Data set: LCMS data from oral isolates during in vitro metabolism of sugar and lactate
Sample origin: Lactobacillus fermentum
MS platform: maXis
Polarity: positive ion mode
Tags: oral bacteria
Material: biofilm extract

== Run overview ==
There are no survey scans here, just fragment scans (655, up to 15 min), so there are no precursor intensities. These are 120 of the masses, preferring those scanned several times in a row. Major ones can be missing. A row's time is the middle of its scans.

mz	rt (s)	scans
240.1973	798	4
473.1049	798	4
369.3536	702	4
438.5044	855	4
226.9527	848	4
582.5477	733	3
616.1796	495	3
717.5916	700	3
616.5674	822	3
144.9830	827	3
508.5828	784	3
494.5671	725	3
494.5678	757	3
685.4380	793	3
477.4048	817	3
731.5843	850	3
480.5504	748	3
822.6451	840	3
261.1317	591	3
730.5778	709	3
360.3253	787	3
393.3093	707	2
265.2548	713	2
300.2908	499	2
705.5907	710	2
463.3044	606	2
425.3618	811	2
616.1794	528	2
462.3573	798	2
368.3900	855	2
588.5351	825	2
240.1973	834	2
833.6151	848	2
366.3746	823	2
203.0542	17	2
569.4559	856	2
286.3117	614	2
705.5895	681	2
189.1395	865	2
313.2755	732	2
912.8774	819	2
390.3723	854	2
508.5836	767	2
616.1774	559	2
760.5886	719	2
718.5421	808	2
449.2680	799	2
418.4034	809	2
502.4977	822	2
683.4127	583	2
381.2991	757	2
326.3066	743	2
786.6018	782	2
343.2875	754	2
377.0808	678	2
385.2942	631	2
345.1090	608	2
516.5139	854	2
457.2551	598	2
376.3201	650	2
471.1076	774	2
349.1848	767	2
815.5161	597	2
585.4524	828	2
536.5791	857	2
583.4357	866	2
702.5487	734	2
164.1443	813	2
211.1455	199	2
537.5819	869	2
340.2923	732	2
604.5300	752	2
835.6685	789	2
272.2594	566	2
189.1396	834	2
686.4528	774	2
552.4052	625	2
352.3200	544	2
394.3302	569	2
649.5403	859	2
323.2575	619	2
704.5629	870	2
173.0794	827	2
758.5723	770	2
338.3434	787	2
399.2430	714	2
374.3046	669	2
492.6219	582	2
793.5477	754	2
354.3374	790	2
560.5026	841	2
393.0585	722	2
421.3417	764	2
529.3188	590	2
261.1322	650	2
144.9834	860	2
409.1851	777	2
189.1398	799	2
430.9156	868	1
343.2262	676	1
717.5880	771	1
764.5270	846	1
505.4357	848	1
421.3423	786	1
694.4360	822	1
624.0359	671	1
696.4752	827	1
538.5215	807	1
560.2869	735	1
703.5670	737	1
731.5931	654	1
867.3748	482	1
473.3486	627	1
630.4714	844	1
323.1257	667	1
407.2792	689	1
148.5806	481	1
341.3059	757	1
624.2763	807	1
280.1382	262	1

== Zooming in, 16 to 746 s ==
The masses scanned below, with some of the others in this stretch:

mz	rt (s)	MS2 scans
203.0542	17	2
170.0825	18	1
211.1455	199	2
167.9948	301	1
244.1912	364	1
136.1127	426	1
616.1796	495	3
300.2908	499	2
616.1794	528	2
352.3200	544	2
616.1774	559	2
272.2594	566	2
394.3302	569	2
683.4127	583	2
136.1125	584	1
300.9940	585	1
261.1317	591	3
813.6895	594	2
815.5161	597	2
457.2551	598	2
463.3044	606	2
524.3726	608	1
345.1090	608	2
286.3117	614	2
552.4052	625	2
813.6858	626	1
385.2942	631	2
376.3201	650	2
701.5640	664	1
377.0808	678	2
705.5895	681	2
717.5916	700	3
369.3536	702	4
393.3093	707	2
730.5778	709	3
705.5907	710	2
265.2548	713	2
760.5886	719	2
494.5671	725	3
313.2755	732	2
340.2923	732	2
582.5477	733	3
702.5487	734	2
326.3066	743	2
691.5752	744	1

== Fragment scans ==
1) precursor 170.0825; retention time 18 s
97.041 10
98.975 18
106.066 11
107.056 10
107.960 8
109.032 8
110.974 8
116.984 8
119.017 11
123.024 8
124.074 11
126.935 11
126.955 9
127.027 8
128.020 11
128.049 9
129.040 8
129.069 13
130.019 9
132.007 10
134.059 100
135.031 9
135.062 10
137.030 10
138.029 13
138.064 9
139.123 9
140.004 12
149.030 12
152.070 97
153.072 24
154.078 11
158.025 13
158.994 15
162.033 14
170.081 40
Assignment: Likely formula C8H11NO3 ([M+H]+, ion C8H12NO3+). Estimated probability 0.90.
Peak formulas, by exact mass: m/z 106.066 C7H8N+; m/z 124.074 C7H10NO+; m/z 134.059 C8H8NO+; m/z 152.070 C8H10NO2+; m/z 170.081 C8H12NO3+ precursor
Ranked candidates for C8H11NO3 [M+H]+: pyridoxine, Cc1ncc(CO)c(CO)c1O (32%); 2,5-bis(hydroxymethyl)-4-methylpyridin-3-ol, Cc1c(CO)cnc(CO)c1O (4%); other (64%)

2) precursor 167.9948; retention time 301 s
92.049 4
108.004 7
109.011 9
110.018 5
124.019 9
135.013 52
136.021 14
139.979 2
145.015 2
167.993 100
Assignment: Level 3: C7H5NS2 | [M+H]+ | 2-Mercaptobenzothiazole or isomer | S=c1[nH]c2ccccc2s1. Class: Benzothiazoles.
Peak formulas, by exact mass: m/z 92.049 C6H6N+; m/z 109.011 C6H5S+; m/z 124.019 C6H6NS+; m/z 136.021 C7H6NS+; m/z 167.993 C7H6NS2+ precursor

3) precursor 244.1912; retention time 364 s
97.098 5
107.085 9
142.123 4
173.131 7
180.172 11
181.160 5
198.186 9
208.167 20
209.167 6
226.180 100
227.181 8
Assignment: Likely formula C13H25NO3 ([M+H]+, ion C13H26NO3+). Estimated probability 0.87.
Peak formulas, by exact mass: m/z 107.085 C8H11+; m/z 142.123 C8H16NO+; m/z 173.131 C13H17+; m/z 180.172 C12H22N+; m/z 181.160 C12H21O+; m/z 198.186 C12H24NO+; m/z 208.167 C13H22NO+; m/z 226.180 C13H24NO2+

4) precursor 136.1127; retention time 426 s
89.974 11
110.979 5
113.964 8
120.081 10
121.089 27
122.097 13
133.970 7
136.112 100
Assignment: Composition C9H14N+; not identified further. Estimated probability 0.99.
Peak formulas, by exact mass: m/z 120.081 C8H10N+; m/z 122.097 C8H12N+; m/z 136.112 C9H14N+ precursor

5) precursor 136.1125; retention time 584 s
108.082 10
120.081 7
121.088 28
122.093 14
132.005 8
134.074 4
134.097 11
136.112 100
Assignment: Composition C9H14N+; not identified further. Estimated probability 0.92.
Peak formulas, by exact mass: m/z 108.082 C7H10N+; m/z 120.081 C8H10N+; m/z 136.112 C9H14N+ precursor

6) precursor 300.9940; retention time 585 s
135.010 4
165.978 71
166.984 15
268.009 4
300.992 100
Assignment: Likely formula C14H8N2S3 ([M+H]+, ion C14H9N2S3+). Estimated probability 0.93.
Peak formulas, by exact mass: m/z 165.978 C7H4NS2+; m/z 300.992 C14H9N2S3+ precursor
Ranked candidates for C14H8N2S3 [M+H]+: 2-(1,3-benzothiazol-2-ylsulfanyl)-1,3-benzothiazole, c1ccc2sc(Sc3nc4ccccc4s3)nc2c1 (35%); 1-isothiocyanato-4-(4-isothiocyanatophenyl)sulfanylbenzene, S=C=Nc1ccc(Sc2ccc(N=C=S)cc2)cc1 (6%); other (59%)

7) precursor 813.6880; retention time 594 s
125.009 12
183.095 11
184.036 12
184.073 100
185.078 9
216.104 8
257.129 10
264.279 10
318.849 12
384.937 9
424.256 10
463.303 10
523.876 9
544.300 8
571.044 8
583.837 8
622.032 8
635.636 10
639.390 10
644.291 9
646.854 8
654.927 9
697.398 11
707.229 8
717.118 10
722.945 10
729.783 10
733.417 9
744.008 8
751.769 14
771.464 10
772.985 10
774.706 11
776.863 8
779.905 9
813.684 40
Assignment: Level 3: SM 42:2;O2 | C47H93N2O6P | [M+H]+.
Peak formulas, by exact mass: m/z 184.036 C4H11NO5P+; m/z 184.073 C5H15NO4P+; m/z 216.104 C13H14NO2+; m/z 813.684 C47H94N2O6P+ precursor

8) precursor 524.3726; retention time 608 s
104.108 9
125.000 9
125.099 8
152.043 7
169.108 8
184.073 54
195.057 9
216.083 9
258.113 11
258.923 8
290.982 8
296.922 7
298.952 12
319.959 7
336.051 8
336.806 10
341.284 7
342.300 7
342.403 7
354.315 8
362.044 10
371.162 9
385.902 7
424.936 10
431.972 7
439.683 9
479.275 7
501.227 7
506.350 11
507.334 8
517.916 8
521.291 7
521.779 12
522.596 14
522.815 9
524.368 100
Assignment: lysophosphatidylcholine; LPC 18:0; C26H54NO7P; [M+H]+.
Peak formulas, by exact mass: m/z 104.108 C5H14NO+; m/z 125.000 C2H6O4P+; m/z 184.073 C5H15NO4P+; m/z 341.284 C24H37O+; m/z 342.300 C20H40NO3+; m/z 354.315 C25H40N+; m/z 524.368 C26H55NO7P+ precursor

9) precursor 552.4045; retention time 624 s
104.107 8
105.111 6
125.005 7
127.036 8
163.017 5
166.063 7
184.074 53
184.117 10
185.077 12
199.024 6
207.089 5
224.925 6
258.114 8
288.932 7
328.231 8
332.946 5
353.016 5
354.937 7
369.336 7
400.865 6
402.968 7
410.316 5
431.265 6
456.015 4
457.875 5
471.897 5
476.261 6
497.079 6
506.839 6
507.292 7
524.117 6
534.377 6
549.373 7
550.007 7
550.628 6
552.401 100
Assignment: [M+H]+ of LPC 20:0, C28H58NO7P (rule-based lipid annotation).
Peak formulas, by exact mass: m/z 104.107 C5H14NO+; m/z 369.336 C23H45O3+; m/z 552.401 C28H59NO7P+ precursor

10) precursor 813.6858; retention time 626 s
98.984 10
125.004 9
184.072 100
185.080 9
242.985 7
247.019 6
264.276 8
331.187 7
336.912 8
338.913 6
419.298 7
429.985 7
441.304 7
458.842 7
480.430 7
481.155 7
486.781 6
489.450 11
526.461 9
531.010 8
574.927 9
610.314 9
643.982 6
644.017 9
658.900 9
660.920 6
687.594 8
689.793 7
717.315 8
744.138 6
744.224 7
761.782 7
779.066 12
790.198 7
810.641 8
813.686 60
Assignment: sphingomyelin; SM 42:2;O2; C47H93N2O6P; [M+H]+. Only the total of carbons and double bonds is known.
Peak formulas, by exact mass: m/z 98.984 H4O4P+; m/z 184.072 C5H15NO4P+; m/z 813.686 C47H94N2O6P+ precursor

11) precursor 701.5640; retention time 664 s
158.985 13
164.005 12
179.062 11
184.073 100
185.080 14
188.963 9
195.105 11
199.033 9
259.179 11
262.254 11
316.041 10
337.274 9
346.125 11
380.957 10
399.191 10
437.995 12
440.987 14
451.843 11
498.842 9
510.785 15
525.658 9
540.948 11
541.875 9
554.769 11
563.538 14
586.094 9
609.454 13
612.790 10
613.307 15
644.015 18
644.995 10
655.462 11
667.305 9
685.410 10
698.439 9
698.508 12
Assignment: Lipid: SM 34:2;O2 (C39H77N2O6P, [M+H]+). Only the total of carbons and double bonds is known.
Peak formulas, by exact mass: m/z 158.985 C5H4O4P+; m/z 184.073 C5H15NO4P+; m/z 262.254 C18H32N+

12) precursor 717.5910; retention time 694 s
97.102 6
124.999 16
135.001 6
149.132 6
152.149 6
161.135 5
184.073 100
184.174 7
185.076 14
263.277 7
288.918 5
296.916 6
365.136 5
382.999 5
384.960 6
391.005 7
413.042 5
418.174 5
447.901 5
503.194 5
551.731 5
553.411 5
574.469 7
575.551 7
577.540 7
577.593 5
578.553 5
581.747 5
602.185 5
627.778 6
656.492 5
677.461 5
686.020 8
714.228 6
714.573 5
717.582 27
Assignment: Level 3: SM 35:1;O2 | C40H81N2O6P | [M+H]+. Sum composition; the individual chains are not resolved.
Peak formulas, by exact mass: m/z 97.102 C7H13+; m/z 149.132 C11H17+; m/z 184.073 C5H15NO4P+; m/z 577.593 C39H77O2+; m/z 578.553 C37H72NO3+; m/z 717.582 C40H82N2O6P+ precursor

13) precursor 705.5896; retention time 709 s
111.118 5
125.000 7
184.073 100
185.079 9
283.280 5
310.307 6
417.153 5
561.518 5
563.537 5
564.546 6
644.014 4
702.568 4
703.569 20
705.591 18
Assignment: Fragments are those of a sphingomyelin. Mass fits SM 34:0;O2, C39H81N2O6P, as [M+H]+. Only the total of carbons and double bonds is known.
Peak formulas, by exact mass: m/z 111.118 C8H15+; m/z 125.000 C2H6O4P+; m/z 184.073 C5H15NO4P+; m/z 310.307 C20H40NO+; m/z 705.591 C39H82N2O6P+ precursor

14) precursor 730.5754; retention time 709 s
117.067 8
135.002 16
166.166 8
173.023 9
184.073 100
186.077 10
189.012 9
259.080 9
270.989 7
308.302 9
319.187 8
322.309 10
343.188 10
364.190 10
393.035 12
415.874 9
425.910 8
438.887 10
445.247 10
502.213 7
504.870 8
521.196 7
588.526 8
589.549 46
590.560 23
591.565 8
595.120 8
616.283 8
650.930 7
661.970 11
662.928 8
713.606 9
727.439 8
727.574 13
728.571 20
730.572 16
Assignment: Tentative composition C41H81NO7P+. Estimated probability 0.78. Likely class: Glycerophospholipids.
Peak formulas, by exact mass: m/z 184.073 C5H15NO4P+; m/z 319.187 C19H27O4+; m/z 322.309 C21H40NO+; m/z 590.560 C35H77NO3P+; m/z 730.572 C41H81NO7P+ precursor

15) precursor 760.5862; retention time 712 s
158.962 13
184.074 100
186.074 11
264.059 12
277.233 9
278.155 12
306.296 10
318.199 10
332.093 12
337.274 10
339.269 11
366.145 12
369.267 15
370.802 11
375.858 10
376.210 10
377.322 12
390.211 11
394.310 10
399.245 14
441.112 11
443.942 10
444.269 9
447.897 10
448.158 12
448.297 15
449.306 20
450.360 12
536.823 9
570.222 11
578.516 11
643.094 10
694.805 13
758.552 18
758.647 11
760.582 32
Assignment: Level 3: PC 34:1 | C42H82NO8P | [M+H]+. Sum composition; the individual chains are not resolved.
Peak formulas, by exact mass: m/z 186.074 C8H12NO4+; m/z 278.155 C19H20NO+; m/z 337.274 C21H37O3+; m/z 444.269 C19H43NO8P+; m/z 450.360 C27H48NO4+; m/z 578.516 C36H68NO4+; m/z 760.582 C42H83NO8P+ precursor

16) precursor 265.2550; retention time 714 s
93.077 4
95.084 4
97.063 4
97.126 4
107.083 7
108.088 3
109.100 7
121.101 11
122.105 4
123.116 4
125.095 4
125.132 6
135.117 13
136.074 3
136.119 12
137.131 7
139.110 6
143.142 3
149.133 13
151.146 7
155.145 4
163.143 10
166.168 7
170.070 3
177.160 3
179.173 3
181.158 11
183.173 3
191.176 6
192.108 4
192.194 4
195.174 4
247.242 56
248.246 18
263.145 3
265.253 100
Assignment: Composition C18H33O+; not identified further. Estimated probability 0.94.
Peak formulas, by exact mass: m/z 95.084 C7H11+; m/z 97.063 C6H9O+; m/z 109.100 C8H13+; m/z 121.101 C9H13+; m/z 123.116 C9H15+; m/z 125.095 C8H13O+; m/z 125.132 C9H17+; m/z 135.117 C10H15+; m/z 137.131 C10H17+; m/z 139.110 C9H15O+; m/z 143.142 C9H19O+; m/z 149.133 C11H17+; m/z 151.146 C11H19+; m/z 181.158 C12H21O+; m/z 183.173 C12H23O+; m/z 195.174 C13H23O+; m/z 247.242 C18H31+; m/z 265.253 C18H33O+ precursor

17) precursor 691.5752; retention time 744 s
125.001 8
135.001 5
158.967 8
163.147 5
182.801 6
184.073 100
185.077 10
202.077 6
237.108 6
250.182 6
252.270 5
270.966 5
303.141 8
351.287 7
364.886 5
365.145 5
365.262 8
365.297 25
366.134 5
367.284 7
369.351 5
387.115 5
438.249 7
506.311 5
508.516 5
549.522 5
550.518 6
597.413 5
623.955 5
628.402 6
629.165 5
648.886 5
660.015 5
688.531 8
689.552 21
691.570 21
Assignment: Lipid: SM 33:0;O2 (C38H79N2O6P, [M+H]+). Sum composition; the individual chains are not resolved.
Peak formulas, by exact mass: m/z 125.001 C2H6O4P+; m/z 163.147 C12H19+; m/z 184.073 C5H15NO4P+; m/z 250.182 C15H24NO2+; m/z 252.270 C17H34N+; m/z 550.518 C35H68NO3+; m/z 691.570 C38H80N2O6P+ precursor

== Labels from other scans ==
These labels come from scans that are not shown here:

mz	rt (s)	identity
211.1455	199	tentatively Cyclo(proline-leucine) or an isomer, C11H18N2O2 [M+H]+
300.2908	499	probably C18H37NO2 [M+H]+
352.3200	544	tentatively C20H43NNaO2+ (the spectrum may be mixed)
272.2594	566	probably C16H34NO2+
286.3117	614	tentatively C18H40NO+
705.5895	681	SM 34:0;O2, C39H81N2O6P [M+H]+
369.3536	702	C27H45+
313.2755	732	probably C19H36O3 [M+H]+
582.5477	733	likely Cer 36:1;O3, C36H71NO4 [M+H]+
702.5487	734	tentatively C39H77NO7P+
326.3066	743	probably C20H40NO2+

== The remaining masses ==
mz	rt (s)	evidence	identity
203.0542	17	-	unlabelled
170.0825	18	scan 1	probably C8H11NO3 [M+H]+
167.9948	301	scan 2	tentatively 2-Mercaptobenzothiazole or an isomer, C7H5NS2 [M+H]+, usually a lab contaminant
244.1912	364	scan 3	probably C13H25NO3 [M+H]+
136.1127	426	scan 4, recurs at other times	C9H14N+ (perhaps background, or a peak's tail)
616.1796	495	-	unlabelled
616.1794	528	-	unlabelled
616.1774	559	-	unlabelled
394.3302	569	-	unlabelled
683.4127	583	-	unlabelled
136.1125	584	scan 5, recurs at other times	C9H14N+ (perhaps background, or a peak's tail)
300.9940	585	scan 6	probably C14H8N2S3 [M+H]+
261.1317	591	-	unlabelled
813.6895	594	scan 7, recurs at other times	SM 42:2;O2, C47H93N2O6P [M+H]+ (perhaps background, or a peak's tail)
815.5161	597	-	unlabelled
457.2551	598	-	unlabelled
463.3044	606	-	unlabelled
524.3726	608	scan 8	LPC 18:0, C26H54NO7P [M+H]+
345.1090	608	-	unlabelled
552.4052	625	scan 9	LPC 20:0, C28H58NO7P [M+H]+
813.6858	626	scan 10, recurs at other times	SM 42:2;O2, C47H93N2O6P [M+H]+ (perhaps background, or a peak's tail)
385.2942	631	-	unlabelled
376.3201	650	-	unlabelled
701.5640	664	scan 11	SM 34:2;O2, C39H77N2O6P [M+H]+
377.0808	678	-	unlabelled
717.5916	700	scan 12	SM 35:1;O2, C40H81N2O6P [M+H]+
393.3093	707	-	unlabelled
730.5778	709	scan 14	tentatively C41H81NO7P+
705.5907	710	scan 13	SM 34:0;O2, C39H81N2O6P [M+H]+
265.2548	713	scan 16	C18H33O+
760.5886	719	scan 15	PC 34:1, C42H82NO8P [M+H]+
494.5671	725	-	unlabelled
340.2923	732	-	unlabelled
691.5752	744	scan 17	SM 33:0;O2, C38H79N2O6P [M+H]+